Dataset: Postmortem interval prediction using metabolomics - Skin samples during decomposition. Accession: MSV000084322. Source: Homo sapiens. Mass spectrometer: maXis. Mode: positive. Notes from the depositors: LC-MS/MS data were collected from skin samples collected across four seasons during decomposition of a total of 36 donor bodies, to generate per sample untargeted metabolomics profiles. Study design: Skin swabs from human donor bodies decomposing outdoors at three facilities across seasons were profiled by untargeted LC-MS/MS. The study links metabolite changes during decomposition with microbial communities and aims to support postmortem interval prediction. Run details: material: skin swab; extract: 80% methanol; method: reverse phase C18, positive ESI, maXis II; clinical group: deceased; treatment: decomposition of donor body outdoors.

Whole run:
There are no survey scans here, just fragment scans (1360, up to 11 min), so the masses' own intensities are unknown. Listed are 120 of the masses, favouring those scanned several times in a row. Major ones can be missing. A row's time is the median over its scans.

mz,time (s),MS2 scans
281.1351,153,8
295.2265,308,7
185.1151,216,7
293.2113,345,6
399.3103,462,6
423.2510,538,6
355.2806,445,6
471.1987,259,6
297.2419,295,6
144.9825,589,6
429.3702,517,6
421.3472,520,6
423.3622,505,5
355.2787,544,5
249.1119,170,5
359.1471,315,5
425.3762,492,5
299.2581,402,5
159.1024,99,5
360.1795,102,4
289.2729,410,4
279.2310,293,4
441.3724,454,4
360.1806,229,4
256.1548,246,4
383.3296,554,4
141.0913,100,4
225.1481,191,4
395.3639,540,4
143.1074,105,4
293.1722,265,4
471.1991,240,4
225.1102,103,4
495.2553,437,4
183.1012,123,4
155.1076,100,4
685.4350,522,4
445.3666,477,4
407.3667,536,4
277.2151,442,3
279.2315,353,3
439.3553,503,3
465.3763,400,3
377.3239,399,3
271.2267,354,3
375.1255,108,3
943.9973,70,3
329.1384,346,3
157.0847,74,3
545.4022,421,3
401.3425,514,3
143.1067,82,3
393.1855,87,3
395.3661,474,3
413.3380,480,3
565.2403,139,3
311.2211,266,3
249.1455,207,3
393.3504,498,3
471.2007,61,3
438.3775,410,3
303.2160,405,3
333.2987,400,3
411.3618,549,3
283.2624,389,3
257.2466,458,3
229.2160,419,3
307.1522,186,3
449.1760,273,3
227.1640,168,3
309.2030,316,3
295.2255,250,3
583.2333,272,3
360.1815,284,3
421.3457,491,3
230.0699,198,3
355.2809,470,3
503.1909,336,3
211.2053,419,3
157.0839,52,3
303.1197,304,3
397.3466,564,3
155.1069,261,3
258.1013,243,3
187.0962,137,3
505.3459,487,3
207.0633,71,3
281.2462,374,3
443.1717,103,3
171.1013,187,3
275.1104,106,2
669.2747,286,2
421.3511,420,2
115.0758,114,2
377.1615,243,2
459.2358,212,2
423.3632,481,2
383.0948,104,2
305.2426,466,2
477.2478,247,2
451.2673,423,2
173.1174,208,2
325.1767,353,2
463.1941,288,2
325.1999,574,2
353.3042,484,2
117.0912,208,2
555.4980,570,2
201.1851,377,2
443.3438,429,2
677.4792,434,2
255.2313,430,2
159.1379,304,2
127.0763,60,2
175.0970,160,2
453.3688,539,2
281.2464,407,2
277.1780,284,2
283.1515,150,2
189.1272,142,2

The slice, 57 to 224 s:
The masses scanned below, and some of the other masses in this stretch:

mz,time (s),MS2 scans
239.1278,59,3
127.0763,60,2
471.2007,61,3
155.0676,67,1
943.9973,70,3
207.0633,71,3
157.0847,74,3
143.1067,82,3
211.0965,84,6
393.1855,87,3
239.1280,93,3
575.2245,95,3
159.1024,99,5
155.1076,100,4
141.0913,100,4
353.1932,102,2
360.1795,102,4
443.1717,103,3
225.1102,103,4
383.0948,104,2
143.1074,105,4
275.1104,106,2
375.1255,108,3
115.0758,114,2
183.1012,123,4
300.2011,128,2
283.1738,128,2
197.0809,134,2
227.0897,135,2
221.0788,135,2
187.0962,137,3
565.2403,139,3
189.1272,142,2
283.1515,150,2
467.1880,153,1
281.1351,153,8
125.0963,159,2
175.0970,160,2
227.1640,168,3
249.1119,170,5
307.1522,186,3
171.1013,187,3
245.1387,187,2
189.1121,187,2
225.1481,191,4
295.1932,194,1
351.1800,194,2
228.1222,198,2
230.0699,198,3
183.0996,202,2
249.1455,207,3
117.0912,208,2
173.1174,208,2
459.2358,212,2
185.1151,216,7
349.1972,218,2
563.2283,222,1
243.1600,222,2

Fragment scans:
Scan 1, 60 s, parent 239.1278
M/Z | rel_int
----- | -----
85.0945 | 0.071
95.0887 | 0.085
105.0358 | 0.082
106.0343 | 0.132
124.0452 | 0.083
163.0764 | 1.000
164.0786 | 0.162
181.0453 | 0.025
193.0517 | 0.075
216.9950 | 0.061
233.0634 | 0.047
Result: C13H19O4+; most likely C13H18O4 as [M+H]+. No structure assigned. Class: Benzene and substituted derivatives. This scan alone may not settle the call.
Possible structures for C13H18O4 [M+H]+ (probability): 17% 1-(2-hydroxypropoxy)propan-2-yl benzoate, CC(O)COCC(C)OC(=O)c1ccccc1; 8% 1-(1-hydroxypropan-2-yloxy)propan-2-yl benzoate, CC(CO)OCC(C)OC(=O)c1ccccc1; 8% 2-(2-hydroxypropoxy)propyl benzoate, CC(O)COC(C)COC(=O)c1ccccc1; 5% 3-(3-hydroxypropoxy)propyl benzoate, O=C(OCCCOCCCO)c1ccccc1; 4% 2-(1-hydroxypropan-2-yloxy)propyl benzoate, CC(CO)OC(C)COC(=O)c1ccccc1; 58% other
Peak formulas, by exact mass: 163.0764 C10H11O2+ loss of C3H8O2

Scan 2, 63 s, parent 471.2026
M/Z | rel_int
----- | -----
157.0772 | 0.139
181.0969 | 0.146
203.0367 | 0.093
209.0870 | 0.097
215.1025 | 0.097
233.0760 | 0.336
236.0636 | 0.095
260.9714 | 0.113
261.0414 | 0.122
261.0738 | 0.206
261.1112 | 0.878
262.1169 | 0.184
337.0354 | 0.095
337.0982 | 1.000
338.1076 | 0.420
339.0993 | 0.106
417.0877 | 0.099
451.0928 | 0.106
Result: Best ion formula, uncertain: C24H32NaO8+. This scan alone may not settle the call.

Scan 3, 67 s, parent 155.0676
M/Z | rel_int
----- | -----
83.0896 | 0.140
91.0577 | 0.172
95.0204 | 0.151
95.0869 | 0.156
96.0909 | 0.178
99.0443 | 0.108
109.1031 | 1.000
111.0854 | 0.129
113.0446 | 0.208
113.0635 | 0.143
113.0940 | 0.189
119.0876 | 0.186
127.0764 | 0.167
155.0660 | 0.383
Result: Best ion formula, uncertain: C6H12NaO3+. The call may need more than this one scan. Some main peaks are unassigned, so the spectrum may be mixed.

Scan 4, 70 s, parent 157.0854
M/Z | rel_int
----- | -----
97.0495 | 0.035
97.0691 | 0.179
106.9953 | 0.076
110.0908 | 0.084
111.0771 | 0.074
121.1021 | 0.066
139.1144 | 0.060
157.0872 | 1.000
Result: Best ion formula, uncertain: C8H13O3+. This scan alone may not settle the call.

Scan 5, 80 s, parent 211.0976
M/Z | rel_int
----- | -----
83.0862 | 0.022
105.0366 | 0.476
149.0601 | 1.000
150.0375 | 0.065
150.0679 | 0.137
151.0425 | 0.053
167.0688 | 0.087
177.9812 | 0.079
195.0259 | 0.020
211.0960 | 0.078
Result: Likely 2-(2-Hydroxyethoxy)ethyl benzoate, O=C(OCCOCCO)c1ccccc1 (C11H14O4, [M+H]+).
Possible structures for C11H14O4 [M+H]+ (probability): 74% 2-(2-Hydroxyethoxy)ethyl benzoate, O=C(OCCOCCO)c1ccccc1; 26% other
Peak formulas, by exact mass: 149.0601 C9H9O2+ (piece *CCOC(=O)c1ccccc1); 167.0688 C9H11O3+ loss of C2H4O; 211.0960 precursor

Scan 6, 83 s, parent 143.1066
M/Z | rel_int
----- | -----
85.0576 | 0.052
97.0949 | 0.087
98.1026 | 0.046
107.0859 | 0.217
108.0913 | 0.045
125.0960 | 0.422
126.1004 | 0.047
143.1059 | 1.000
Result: C8H15O2+; most likely C8H14O2 as [M+H]+. No structure assigned. This scan alone may not settle the call.
Possible structures for C8H14O2 [M+H]+ (probability): 11% gamma-Octanolactone, CCCCC1CCC(=O)O1; 4% 4,6-dimethyloxepan-2-one, CC1COC(=O)CC(C)C1; 3% 2,2,5,5-tetramethyloxolan-3-one, CC1(C)CC(=O)C(C)(C)O1; 3% 4-hydroxy-6-methylhept-3-en-2-one, CC(=O)C=C(O)CC(C)C; 79% other
Peak formulas, by exact mass: 107.0859 C8H11+ loss of 2 H2O; 125.0960 C8H13O+ loss of H2O; 143.1059 precursor

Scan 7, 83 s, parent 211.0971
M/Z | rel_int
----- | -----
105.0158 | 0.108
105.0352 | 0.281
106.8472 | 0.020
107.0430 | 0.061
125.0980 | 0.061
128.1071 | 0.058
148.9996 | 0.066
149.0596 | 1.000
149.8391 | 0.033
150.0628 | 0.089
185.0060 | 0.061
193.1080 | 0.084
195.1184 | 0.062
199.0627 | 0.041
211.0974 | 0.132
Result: Likely 2-(2-Hydroxyethoxy)ethyl benzoate, O=C(OCCOCCO)c1ccccc1 (C11H14O4, [M+H]+). Class: Benzene and substituted derivatives. This scan alone may not settle the call.
Possible structures for C11H14O4 [M+H]+ (probability): 74% 2-(2-Hydroxyethoxy)ethyl benzoate, O=C(OCCOCCO)c1ccccc1; 26% other
Peak formulas, by exact mass: 105.0352 C7H5O+ benzoyl; 149.0596 C9H9O2+ (piece *CCOC(=O)c1ccccc1); 211.0974 precursor

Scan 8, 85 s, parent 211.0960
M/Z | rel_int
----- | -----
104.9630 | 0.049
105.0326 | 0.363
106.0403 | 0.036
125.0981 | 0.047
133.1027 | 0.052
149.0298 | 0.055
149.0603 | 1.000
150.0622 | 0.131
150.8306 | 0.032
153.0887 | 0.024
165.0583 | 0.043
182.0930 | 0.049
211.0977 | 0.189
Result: Likely 2-(2-Hydroxyethoxy)ethyl benzoate, O=C(OCCOCCO)c1ccccc1 (C11H14O4, [M+H]+).
Possible structures for C11H14O4 [M+H]+ (probability): 74% 2-(2-Hydroxyethoxy)ethyl benzoate, O=C(OCCOCCO)c1ccccc1; 26% other
Peak formulas, by exact mass: 105.0326 C7H5O+ benzoyl; 133.1027 C10H13+ loss of CH2O4; 149.0603 C9H9O2+ (piece *CCOC(=O)c1ccccc1); 211.0977 precursor

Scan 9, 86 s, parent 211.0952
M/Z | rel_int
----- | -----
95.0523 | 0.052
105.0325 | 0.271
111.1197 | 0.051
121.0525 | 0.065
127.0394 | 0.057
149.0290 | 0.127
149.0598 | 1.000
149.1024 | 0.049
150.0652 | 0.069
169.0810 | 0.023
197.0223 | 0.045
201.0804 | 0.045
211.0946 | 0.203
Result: Likely 2-(2-Hydroxyethoxy)ethyl benzoate, O=C(OCCOCCO)c1ccccc1 (C11H14O4, [M+H]+). Class: Benzene and substituted derivatives. This scan alone may not settle the call.
Possible structures for C11H14O4 [M+H]+ (probability): 77% 2-(2-Hydroxyethoxy)ethyl benzoate, O=C(OCCOCCO)c1ccccc1; 23% other
Peak formulas, by exact mass: 105.0325 C7H5O+ benzoyl; 127.0394 C6H7O3+ loss of C5H8O; 149.0598 C9H9O2+ (piece *CCOC(=O)c1ccccc1); 211.0946 precursor

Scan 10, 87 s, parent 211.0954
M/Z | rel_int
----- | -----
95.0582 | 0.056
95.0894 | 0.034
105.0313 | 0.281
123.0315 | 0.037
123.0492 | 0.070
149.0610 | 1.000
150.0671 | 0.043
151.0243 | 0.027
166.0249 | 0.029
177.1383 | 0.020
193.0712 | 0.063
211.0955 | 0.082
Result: Likely 2-(2-Hydroxyethoxy)ethyl benzoate, O=C(OCCOCCO)c1ccccc1 (C11H14O4, [M+H]+). Class: Benzene and substituted derivatives. This scan alone may not settle the call.
Possible structures for C11H14O4 [M+H]+ (probability): 77% 2-(2-Hydroxyethoxy)ethyl benzoate, O=C(OCCOCCO)c1ccccc1; 23% other
Peak formulas, by exact mass: 149.0610 C9H9O2+ (piece *CCOC(=O)c1ccccc1); 211.0955 precursor

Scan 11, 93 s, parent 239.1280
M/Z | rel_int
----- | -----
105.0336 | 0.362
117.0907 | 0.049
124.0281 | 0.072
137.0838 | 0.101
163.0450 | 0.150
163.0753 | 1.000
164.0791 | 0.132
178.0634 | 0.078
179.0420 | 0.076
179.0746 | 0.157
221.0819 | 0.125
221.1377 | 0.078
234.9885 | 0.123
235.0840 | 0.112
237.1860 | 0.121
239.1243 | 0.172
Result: C13H19O4+; most likely C13H18O4 as [M+H]+. No structure assigned. Class: Benzene and substituted derivatives. This scan alone may not settle the call.
Possible structures for C13H18O4 [M+H]+ (probability): 17% 1-(2-hydroxypropoxy)propan-2-yl benzoate, CC(O)COCC(C)OC(=O)c1ccccc1; 8% 1-(1-hydroxypropan-2-yloxy)propan-2-yl benzoate, CC(CO)OCC(C)OC(=O)c1ccccc1; 8% 2-(2-hydroxypropoxy)propyl benzoate, CC(O)COC(C)COC(=O)c1ccccc1; 5% 3-(3-hydroxypropoxy)propyl benzoate, O=C(OCCCOCCCO)c1ccccc1; 4% 2-(1-hydroxypropan-2-yloxy)propyl benzoate, CC(CO)OC(C)COC(=O)c1ccccc1; 58% other
Peak formulas, by exact mass: 105.0336 C7H5O+; 117.0907 C6H13O2+; 163.0753 C10H11O2+ loss of C3H8O2

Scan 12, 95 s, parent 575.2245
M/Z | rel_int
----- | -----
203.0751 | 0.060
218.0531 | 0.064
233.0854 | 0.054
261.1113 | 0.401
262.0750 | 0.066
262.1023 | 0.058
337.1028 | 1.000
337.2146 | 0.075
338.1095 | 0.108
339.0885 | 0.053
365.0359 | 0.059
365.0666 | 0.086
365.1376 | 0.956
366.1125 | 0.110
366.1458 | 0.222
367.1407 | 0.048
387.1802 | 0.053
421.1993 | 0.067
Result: C31H36NaO9+; most likely C31H36O9 as [M+Na]+. No structure assigned.
Peak formulas, by exact mass: 337.1028 C18H18NaO5+; 339.0885 C19H15O6+; 367.1407 C18H23O8+

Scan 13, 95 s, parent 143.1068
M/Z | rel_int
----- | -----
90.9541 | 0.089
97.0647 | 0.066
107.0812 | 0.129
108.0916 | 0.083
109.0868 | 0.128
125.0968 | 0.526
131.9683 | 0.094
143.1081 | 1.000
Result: C8H15O2+; most likely C8H14O2 as [M+H]+. No structure assigned. This scan alone may not settle the call.
Possible structures for C8H14O2 [M+H]+ (probability): 23% gamma-Octanolactone, CCCCC1CCC(=O)O1; 5% 6-methyl-7,9-dioxabicyclo[4.2.1]nonane, CC12CCCCC(CO1)O2; 3% 4-butyloxolan-2-one, CCCCC1COC(=O)C1; 69% other
Peak formulas, by exact mass: 97.0647 C6H9O+ loss of C2H6O; 125.0968 C8H13O+ loss of H2O; 143.1081 precursor

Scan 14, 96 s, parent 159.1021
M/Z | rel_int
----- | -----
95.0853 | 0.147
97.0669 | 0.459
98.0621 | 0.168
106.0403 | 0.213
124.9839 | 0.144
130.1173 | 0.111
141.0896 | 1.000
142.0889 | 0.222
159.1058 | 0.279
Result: Composition C8H15O3+; not identified further. This scan alone may not settle the call.

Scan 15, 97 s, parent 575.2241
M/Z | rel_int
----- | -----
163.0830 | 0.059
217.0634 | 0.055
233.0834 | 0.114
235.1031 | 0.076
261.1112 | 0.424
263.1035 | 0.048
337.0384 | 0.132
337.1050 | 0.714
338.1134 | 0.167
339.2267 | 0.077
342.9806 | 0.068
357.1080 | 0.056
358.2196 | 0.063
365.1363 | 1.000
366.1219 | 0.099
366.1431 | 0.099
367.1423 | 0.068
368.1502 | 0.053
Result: C31H36NaO9+; most likely C31H36O9 as [M+Na]+. No structure assigned.
Peak formulas, by exact mass: 233.0834 C13H13O4+; 263.1035 C16H16NaO2+; 357.1080 C21H18NaO4+; 367.1423 C18H23O8+

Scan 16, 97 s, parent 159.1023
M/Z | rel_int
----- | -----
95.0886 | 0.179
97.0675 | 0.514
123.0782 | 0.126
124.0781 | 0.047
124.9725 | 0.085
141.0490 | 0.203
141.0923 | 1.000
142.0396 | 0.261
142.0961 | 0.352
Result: Best ion formula, uncertain: C8H15O3+. This scan alone may not settle the call.

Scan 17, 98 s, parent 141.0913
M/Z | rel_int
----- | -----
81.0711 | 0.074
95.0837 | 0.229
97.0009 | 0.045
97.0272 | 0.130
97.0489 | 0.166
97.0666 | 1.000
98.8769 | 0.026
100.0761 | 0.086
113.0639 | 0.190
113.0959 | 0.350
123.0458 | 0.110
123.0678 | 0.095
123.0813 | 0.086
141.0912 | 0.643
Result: Composition C8H13O2+; not identified further. This scan alone may not settle the call.
Peak formulas, by exact mass: 81.0711 C6H9+ loss of C2H4O2; 97.0272 C5H5O2+ loss of C3H8; 97.0666 C6H9O+ loss of C2H4O; 113.0959 C7H13O+ loss of CO; 123.0813 C8H11O+ loss of H2O; 141.0912 precursor

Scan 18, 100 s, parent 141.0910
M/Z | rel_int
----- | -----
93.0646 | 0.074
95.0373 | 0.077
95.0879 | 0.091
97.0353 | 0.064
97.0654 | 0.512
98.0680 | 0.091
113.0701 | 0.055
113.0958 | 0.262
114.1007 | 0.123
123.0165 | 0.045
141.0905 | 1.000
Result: Composition C8H13O2+; not identified further.
Peak formulas, by exact mass: 97.0654 C6H9O+ loss of C2H4O; 113.0958 C7H13O+ loss of CO; 141.0905 precursor

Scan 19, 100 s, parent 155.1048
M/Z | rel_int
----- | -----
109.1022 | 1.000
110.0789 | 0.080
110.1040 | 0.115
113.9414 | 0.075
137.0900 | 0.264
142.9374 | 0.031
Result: C9H15O2+; most likely C9H14O2 as [M+H]+. No structure assigned. This scan alone may not settle the call.
Peak formulas, by exact mass: 109.1022 C8H13+ loss of CH2O2

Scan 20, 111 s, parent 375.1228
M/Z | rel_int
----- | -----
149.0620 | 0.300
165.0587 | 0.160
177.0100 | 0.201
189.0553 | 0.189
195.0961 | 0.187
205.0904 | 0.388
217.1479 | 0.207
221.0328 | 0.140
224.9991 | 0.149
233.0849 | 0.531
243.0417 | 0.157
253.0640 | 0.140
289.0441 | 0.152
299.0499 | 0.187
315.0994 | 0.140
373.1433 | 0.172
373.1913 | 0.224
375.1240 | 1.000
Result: No confident formula. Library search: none.

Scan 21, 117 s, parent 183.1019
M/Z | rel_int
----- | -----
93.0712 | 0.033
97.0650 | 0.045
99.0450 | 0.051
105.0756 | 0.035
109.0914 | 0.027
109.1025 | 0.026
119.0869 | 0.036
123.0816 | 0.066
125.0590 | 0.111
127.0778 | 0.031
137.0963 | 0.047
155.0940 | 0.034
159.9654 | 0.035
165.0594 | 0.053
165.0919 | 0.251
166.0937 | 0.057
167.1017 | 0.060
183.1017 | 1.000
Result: C10H15O3+; most likely C10H14O3 as [M+H]+. No structure assigned.
Peak formulas, by exact mass: 93.0712 C7H9+ loss of C3H6O3; 97.0650 C6H9O+ loss of C4H6O2; 99.0450 C5H7O2+ loss of C5H8O; 109.1025 C8H13+ loss of C2H2O3; 119.0869 C9H11+ loss of CH2O2 + H2O; 123.0816 C8H11O+ loss of C2H4O2; 125.0590 C7H9O2+ loss of C3H6O; 137.0963 C9H13O+ loss of CH2O2; 165.0919 C10H13O2+ loss of H2O; 183.1017 precursor

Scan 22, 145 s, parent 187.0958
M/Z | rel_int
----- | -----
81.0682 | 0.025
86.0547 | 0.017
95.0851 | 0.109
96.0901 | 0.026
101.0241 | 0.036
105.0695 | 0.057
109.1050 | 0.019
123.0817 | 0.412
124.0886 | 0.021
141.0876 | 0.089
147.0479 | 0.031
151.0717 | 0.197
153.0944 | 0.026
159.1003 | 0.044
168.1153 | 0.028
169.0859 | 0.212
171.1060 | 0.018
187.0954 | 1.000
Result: C9H15O4+; most likely C9H14O4 as [M+H]+. No structure assigned.
Peak formulas, by exact mass: 81.0682 C6H9+; 95.0851 C7H11+ loss of C2H4O4; 101.0241 C4H5O3+ loss of C5H10O; 105.0695 C8H9+; 123.0817 C8H11O+ loss of CH2O2 + H2O; 159.1003 C8H15O3+ loss of CO; 169.0859 C9H13O3+ loss of H2O; 187.0954 precursor

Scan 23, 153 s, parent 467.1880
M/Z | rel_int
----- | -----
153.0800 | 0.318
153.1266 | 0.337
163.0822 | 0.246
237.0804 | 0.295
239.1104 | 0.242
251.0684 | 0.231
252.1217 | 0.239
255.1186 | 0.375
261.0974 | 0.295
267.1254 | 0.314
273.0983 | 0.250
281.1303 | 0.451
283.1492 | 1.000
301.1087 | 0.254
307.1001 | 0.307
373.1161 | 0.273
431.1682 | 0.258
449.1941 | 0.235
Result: Best ion formula, uncertain: C21H32NaO10+. Another ion of the same compound would help confirm this.
Peak formulas, by exact mass: 239.1104 C9H19O7+; 267.1254 C14H19O5+; 273.0983 C12H17O7+; 283.1492 C13H24NaO5+; 373.1161 C16H21O10+ loss of C5H11Na

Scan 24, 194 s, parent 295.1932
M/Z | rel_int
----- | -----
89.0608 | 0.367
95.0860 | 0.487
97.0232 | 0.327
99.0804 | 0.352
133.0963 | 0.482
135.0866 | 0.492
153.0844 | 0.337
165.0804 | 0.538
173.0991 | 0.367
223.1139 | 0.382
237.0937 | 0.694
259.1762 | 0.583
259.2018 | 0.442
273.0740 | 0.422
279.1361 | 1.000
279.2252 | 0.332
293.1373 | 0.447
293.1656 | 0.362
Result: Small ions: 95.0860 C7H11+, 89.0608 C4H9O2+. Often a marker: 89.0608 (polyethylene glycol unit); isomers are possible. No confident formula. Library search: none.

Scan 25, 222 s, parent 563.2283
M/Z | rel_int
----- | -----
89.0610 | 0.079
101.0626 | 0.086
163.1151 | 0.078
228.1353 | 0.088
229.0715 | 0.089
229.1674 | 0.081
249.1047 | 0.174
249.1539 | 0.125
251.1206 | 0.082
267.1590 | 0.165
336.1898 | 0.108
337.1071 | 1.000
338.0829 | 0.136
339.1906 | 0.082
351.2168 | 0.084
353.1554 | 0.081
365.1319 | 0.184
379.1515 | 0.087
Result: Ion C32H33F2N2O5+; neutral C32H32F2N2O5, RDBE 17; structure open.

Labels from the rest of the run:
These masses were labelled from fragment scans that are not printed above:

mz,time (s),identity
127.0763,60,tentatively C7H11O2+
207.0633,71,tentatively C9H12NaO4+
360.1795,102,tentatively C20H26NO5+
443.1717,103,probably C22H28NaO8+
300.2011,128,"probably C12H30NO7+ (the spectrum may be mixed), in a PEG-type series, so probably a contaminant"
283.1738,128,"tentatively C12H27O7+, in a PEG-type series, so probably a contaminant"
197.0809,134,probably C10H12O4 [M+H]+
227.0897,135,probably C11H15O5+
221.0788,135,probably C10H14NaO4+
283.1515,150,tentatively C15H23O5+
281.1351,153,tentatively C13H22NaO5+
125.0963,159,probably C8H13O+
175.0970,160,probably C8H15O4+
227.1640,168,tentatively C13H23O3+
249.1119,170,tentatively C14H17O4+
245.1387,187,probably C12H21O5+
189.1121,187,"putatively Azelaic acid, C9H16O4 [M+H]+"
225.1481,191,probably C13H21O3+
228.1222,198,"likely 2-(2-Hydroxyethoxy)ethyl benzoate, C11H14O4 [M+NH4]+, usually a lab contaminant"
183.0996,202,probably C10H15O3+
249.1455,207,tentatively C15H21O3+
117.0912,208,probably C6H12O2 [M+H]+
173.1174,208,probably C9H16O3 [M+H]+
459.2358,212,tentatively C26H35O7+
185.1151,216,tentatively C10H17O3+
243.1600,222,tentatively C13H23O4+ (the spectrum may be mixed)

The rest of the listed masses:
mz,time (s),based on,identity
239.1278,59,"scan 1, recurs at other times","probably C13H18O4 [M+H]+ (perhaps background, or a peak's tail)"
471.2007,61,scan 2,tentatively C24H32NaO8+
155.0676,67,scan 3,tentatively C6H12NaO3+ (the spectrum may be mixed)
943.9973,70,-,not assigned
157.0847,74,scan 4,tentatively C8H13O3+
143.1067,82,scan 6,probably C8H14O2 [M+H]+
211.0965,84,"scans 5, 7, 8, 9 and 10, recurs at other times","likely 2-(2-Hydroxyethoxy)ethyl benzoate, C11H14O4 [M+H]+, usually a lab contaminant (perhaps background, or a peak's tail)"
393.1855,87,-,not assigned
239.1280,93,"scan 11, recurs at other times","probably C13H18O4 [M+H]+ (perhaps background, or a peak's tail)"
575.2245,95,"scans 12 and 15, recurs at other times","probably C31H36O9 [M+Na]+ (perhaps background, or a peak's tail)"
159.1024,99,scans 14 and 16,probably C8H15O3+
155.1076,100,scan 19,probably C9H14O2 [M+H]+
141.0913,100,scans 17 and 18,probably C8H13O2+
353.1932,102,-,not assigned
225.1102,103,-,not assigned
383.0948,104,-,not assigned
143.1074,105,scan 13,probably C8H14O2 [M+H]+
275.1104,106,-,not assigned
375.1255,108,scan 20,not assigned
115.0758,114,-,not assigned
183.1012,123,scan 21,probably C10H14O3 [M+H]+
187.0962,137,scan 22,probably C9H14O4 [M+H]+
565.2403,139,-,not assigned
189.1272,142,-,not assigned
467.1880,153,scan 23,tentatively C21H32NaO10+
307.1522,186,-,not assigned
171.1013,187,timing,probably [M+H-H2O]+ of the molecule that gives 189.1121 (putatively Azelaic acid)
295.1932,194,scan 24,not assigned
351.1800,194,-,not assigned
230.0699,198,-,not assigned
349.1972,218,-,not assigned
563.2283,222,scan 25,C32H33F2N2O5+

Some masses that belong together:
- At 187 s, 2 masses probably come from one molecule, putatively Azelaic acid (C9H16O4): 189.1121 [M+H]+ and 171.1013 [M+H-H2O]+.